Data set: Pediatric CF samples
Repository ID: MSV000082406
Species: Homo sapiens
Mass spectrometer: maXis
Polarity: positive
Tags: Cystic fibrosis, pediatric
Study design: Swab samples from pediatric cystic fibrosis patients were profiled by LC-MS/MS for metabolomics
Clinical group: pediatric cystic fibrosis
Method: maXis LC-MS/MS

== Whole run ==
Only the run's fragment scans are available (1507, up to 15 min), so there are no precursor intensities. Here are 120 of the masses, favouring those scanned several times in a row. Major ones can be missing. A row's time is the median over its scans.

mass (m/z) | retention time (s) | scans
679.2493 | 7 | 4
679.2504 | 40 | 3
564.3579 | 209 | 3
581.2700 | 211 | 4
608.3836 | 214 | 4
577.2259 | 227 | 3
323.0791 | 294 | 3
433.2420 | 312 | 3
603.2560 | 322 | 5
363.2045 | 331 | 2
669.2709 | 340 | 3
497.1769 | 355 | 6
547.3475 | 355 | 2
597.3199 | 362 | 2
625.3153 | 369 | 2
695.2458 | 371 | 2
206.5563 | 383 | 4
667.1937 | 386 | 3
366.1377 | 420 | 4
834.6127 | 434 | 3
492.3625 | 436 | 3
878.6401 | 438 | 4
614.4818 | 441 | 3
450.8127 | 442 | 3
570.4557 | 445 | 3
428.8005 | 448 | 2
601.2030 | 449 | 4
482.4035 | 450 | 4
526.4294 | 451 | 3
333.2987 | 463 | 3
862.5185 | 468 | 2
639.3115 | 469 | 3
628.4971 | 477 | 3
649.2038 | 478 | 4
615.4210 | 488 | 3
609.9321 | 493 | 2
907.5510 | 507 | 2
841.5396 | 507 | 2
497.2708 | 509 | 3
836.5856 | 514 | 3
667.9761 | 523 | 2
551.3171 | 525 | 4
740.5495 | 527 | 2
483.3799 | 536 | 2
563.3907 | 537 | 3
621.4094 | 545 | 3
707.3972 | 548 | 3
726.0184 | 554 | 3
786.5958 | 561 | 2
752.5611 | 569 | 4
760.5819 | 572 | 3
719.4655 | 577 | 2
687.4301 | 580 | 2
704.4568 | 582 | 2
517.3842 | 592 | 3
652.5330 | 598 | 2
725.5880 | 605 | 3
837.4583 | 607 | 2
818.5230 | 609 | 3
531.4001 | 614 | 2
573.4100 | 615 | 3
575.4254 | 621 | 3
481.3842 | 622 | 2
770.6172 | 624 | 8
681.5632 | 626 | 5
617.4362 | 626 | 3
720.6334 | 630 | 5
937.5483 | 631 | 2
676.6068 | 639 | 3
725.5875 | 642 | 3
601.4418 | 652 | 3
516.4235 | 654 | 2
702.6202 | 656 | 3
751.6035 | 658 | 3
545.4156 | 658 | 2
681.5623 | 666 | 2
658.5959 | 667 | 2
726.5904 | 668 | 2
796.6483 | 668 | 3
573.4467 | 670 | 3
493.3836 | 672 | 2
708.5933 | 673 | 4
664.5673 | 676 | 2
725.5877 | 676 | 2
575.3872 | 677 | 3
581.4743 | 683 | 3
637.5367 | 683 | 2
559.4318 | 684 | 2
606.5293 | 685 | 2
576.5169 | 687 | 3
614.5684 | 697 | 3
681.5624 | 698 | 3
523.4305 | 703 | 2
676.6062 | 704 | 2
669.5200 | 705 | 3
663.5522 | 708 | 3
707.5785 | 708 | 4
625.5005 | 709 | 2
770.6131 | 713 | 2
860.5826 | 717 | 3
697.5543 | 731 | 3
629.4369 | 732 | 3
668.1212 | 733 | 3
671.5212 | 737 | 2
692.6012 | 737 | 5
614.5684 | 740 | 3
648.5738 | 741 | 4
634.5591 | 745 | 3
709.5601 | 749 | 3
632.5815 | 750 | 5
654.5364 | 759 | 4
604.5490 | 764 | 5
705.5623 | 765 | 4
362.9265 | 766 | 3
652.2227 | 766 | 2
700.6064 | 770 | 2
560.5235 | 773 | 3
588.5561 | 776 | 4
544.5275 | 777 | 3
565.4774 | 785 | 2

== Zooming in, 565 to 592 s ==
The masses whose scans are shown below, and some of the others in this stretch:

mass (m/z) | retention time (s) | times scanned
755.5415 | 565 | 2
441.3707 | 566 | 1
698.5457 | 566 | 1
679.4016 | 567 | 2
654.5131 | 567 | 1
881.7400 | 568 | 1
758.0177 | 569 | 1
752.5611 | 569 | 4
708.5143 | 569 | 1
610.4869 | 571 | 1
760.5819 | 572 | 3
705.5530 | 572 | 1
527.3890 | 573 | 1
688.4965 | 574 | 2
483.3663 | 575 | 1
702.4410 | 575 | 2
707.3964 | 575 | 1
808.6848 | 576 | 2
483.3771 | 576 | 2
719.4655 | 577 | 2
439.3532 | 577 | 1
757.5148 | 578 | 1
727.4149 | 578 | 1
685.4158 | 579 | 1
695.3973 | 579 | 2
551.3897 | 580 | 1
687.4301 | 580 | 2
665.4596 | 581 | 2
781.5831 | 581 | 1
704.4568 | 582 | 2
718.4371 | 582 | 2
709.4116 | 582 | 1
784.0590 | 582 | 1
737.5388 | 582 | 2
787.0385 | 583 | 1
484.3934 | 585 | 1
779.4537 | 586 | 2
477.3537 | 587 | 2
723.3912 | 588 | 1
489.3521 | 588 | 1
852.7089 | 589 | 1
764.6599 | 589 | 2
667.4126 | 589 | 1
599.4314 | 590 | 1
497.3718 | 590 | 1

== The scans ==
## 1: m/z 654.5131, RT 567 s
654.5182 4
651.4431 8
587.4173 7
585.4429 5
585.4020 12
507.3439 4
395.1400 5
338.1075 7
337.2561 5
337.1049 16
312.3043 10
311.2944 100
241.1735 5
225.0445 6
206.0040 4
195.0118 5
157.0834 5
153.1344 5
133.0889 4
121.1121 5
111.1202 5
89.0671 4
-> Likely formula C34H68O10 ([M+NH4]+, ion C34H72NO10+). Estimated probability 0.74.
Chance of each structure for C34H68O10 [M+NH4]+:
0.38 CCCCCCCCCCCCCCCCCC(=O)OCCOCCOCCOCCOCCOCCOCCOCCO
0.05 CC(C)CCCCCCCCCCCCCCC(=O)OCCOCCOCCOCCOCCOCCOCCOCCO
0.57 none of these
Peak assignments:
654.5182 C34H72NO10+ precursor
337.2561 C17H37O6+
311.2944 C20H39O2+

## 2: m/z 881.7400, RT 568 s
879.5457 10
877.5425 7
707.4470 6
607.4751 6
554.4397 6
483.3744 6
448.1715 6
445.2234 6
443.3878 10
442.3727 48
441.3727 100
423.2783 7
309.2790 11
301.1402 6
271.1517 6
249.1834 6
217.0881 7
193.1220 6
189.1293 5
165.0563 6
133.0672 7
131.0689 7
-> Ion formula probably C60H97O4+. A better scan would help confirm this. Estimated probability 0.79.
Peak assignments:
443.3878 C30H51O2+
441.3727 C30H49O2+
309.2790 C20H37O2+
249.1834 C16H25O2+
193.1220 C12H17O2+
131.0689 C6H11O3+

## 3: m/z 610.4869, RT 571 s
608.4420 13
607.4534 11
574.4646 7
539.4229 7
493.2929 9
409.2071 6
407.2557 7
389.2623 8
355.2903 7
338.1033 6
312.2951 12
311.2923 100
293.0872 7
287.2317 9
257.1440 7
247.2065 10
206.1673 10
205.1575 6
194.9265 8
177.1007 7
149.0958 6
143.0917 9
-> [M+NH4]+ of C32H64O9; a weak lead is CCCCCCCCCCCCCCCCCC(=O)OCCOCCOCCOCCOCCOCCOCCO or something close to it. Estimated probability 0.53. Likely class: Fatty Acyls. A better scan would help confirm this.
Peak assignments:
574.4646 C32H64NO7+
311.2923 C20H39O2+
205.1575 C14H21O+
149.0958 C10H13O+

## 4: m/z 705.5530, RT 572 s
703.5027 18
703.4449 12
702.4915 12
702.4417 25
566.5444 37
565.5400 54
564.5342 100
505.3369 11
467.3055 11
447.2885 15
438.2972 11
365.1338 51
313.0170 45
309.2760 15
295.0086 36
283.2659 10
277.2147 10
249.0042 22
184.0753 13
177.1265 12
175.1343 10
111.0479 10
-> Ion formula probably C38H78N2O7P+.

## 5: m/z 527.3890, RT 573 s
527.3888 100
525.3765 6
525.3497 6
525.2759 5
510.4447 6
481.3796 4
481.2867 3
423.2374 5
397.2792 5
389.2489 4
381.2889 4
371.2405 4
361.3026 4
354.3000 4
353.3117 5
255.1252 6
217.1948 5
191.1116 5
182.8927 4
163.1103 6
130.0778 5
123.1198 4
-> Ion formula probably C28H56NaO7+. This ion alone may not settle the call.

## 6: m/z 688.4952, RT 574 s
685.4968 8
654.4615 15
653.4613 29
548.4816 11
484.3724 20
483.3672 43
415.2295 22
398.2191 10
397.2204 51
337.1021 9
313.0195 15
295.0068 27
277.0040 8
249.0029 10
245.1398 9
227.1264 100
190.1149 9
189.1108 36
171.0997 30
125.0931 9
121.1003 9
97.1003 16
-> Ion formula probably C37H70NO10+.
Peak assignments:
653.4613 C37H65O9+
483.3672 C28H51O6+
415.2295 C21H35O8+
227.1264 C12H19O4+
189.1108 C9H17O4+
121.1003 C9H13+
97.1003 C7H13+

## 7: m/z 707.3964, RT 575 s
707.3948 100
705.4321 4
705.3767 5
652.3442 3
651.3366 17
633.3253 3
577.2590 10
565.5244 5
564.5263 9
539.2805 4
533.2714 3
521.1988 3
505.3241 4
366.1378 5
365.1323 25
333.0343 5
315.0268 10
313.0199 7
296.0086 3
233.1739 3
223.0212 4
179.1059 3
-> Mass differences fit C4H8 to 651.3366. Candidate ion formulas, none certain: C31H64O15P+ 0.74. Top candidate: [M+H]+ of C31H63O15P. Assuming C31H64O15P+: assigned ions: 651.3366 C27H56O15P+, 633.3253 C27H54O14P+, 577.2590 C23H46O14P+, 539.2805 C21H48O13P+, 533.2714 C22H46O12P+, 521.1988 C19H38O14P+, 233.1739 C12H25O4+, 223.0212 C3H12O9P+, 179.1059 C11H15O2+. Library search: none.

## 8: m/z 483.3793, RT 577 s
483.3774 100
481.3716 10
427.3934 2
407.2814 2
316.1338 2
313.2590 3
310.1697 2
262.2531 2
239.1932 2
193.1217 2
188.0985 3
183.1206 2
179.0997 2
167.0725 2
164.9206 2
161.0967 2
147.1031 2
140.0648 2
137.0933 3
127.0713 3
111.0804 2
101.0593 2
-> Ion formula probably C30H52NaO3+. A better scan would help confirm this.

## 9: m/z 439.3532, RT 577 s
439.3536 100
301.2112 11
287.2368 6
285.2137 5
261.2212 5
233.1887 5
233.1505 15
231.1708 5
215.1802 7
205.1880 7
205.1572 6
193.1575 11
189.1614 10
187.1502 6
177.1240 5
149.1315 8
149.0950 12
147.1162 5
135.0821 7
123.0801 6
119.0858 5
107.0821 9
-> The ion is C30H47O2+. A better scan would help confirm this.

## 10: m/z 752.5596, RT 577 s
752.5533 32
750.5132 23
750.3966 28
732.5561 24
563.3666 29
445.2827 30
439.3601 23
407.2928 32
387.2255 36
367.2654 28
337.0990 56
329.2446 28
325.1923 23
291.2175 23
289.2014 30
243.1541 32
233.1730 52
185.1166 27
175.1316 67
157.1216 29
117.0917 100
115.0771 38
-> Ion formula probably C43H79NO7P+. A better scan would help confirm this.

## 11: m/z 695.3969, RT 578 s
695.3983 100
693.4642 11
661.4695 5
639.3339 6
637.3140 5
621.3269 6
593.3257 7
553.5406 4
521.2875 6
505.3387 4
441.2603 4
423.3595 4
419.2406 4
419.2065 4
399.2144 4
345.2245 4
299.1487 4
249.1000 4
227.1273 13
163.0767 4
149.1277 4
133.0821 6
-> Mass differences fit C4H8 to 639.3339. Small ions: 149.1277 C6H17N2O2+. No formula scored well. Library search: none.

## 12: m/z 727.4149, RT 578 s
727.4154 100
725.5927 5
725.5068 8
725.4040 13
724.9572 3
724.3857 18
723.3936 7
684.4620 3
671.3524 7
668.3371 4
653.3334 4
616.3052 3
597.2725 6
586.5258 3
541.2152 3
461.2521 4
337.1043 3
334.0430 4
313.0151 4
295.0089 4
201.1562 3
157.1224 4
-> Mass differences fit C4H8 to 671.3524. Small ions: 157.1224 C9H17O2+. No formula scored well. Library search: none.

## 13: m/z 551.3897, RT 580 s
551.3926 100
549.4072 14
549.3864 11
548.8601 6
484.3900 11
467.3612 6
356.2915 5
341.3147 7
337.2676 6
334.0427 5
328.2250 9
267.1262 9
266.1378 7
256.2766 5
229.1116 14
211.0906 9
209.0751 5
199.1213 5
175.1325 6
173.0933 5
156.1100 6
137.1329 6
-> Ion formula probably C30H56NaO7+. This ion alone may not settle the call.

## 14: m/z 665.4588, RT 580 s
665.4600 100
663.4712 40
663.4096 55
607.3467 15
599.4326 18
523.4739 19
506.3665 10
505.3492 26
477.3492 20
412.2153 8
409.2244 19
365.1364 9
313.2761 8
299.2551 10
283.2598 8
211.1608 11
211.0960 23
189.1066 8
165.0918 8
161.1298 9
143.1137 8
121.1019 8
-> Ion formula probably C36H66NaO9+. The call may need more than this one scan.

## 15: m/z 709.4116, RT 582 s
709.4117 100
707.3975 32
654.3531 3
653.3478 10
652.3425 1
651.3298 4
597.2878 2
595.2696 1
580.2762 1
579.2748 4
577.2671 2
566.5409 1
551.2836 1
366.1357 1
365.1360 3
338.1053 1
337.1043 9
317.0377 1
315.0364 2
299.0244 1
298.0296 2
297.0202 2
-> Mass differences fit C4H8 to 653.3478. Candidate ion formulas, none certain: C31H66O15P+ 0.15; C36H62NaO12+ 0.09. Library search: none.

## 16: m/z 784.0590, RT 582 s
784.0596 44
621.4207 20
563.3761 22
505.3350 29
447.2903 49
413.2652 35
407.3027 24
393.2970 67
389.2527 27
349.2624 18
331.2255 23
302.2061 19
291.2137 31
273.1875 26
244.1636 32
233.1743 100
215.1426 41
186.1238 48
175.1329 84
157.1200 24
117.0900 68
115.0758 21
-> Small ions: 115.0758 C6H11O2+. No formula scored well. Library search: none.

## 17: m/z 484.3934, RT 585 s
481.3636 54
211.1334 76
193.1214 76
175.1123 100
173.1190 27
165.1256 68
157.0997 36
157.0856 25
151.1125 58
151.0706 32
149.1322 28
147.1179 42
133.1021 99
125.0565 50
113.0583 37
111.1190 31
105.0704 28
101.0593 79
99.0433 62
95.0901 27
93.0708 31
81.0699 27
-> Small ions: 157.0856 C8H13O3+, 149.1322 C11H17+, 105.0704 C8H9+, 81.0699 C6H9+. No formula scored well. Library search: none.

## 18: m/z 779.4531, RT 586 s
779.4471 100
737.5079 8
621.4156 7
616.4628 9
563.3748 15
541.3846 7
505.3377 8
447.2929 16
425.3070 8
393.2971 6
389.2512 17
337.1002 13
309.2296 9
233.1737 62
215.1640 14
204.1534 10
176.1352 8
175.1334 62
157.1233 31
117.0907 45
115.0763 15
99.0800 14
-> Small ions: 117.0907 C6H13O2+. No formula scored well. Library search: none.

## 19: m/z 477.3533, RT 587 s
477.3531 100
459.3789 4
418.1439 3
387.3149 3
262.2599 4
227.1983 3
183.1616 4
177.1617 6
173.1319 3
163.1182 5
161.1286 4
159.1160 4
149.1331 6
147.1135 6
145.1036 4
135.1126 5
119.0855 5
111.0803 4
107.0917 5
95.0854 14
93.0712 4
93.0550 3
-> Ion formula probably C29H49O5+. A better scan would help confirm this.

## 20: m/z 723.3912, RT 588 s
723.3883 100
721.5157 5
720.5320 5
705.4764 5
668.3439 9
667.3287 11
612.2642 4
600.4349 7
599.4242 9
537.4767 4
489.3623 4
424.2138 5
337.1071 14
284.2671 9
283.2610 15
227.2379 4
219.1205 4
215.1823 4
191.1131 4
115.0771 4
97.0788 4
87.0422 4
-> Mass differences fit C4H8 to 667.3287. No formula scored well. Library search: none.

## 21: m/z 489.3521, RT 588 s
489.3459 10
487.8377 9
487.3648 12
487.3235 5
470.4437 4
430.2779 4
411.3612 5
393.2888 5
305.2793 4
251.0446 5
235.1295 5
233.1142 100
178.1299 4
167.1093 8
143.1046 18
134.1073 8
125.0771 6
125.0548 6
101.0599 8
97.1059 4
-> Ion formula probably C28H50NaO5+. A better scan would help confirm this. Estimated probability 0.75.
Peak assignments:
305.2793 C19H38NaO+
235.1295 C12H20NaO3+
233.1142 C12H18NaO3+
101.0599 C5H9O2+

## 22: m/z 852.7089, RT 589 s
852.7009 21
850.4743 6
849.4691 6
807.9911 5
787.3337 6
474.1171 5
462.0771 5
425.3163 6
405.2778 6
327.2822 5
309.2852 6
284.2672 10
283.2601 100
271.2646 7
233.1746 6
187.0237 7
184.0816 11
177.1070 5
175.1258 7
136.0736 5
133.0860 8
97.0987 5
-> Ion formula probably C54H94NO6+. A better scan would help confirm this. Much of the strong signal is not assigned to this ion.

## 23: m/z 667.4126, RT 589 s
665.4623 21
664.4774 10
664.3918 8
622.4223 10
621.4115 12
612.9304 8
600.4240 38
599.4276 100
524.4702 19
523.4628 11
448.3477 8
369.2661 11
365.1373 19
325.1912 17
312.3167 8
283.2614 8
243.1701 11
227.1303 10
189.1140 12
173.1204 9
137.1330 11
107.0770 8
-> Ion formula probably C38H60NaO8+. A better scan would help confirm this. Estimated probability 0.53.
Peak assignments:
621.4115 C37H58NaO6+
365.1373 C22H21O5+
283.2614 C18H35O2+
243.1701 C15H24NaO+
137.1330 C10H17+

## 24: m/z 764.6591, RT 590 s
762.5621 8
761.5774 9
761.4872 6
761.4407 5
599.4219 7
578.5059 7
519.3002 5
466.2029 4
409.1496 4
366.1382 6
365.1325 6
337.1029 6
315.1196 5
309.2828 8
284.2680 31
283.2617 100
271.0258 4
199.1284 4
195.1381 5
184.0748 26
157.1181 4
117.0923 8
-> Ion formula probably C43H90NO9+. A better scan would help confirm this. Estimated probability 0.72.
Peak assignments:
283.2617 C18H35O2+
195.1381 C12H19O2+
184.0748 C12H10NO+

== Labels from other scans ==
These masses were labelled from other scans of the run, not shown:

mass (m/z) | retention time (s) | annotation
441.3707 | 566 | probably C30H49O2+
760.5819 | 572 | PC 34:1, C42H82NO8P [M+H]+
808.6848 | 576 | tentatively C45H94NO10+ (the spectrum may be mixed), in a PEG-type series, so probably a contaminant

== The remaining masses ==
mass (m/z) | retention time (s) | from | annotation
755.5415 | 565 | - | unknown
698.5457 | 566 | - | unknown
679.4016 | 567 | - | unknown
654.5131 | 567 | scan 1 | probably C34H68O10 [M+NH4]+
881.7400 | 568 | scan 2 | tentatively C60H97O4+
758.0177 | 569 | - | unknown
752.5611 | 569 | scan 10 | tentatively C43H79NO7P+
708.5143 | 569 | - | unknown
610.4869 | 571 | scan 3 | tentatively CCCCCCCCCCCCCCCCCC(=O)OCCOCCOCCOCCOCCOCCOCCO or an isomer, C32H64O9 [M+NH4]+, usually a lab contaminant
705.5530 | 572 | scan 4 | tentatively C38H78N2O7P+
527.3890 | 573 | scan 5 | tentatively C28H56NaO7+
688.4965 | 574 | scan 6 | tentatively C37H70NO10+
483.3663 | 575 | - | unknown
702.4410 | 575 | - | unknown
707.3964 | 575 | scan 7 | unknown
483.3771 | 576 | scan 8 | tentatively C30H52NaO3+
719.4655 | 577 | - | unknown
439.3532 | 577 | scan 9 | probably C30H47O2+
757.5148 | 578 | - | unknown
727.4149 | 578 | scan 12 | unknown
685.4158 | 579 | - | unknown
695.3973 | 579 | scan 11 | unknown
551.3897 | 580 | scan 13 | tentatively C30H56NaO7+
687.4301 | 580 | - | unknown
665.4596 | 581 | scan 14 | tentatively C36H66NaO9+
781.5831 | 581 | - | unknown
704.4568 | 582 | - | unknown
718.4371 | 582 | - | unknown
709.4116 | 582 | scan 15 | unknown
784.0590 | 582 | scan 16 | unknown
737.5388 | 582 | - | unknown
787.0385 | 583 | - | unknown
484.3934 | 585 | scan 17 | unknown
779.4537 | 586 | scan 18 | unknown
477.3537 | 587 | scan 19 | tentatively C29H49O5+
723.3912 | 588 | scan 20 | unknown
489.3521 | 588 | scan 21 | tentatively C28H50NaO5+
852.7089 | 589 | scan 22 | tentatively C54H94NO6+ (the spectrum may be mixed), in a PEG-type series, so probably a contaminant
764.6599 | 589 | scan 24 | tentatively C43H90NO9+, in a PEG-type series, so probably a contaminant
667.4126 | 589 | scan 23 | tentatively C38H60NaO8+
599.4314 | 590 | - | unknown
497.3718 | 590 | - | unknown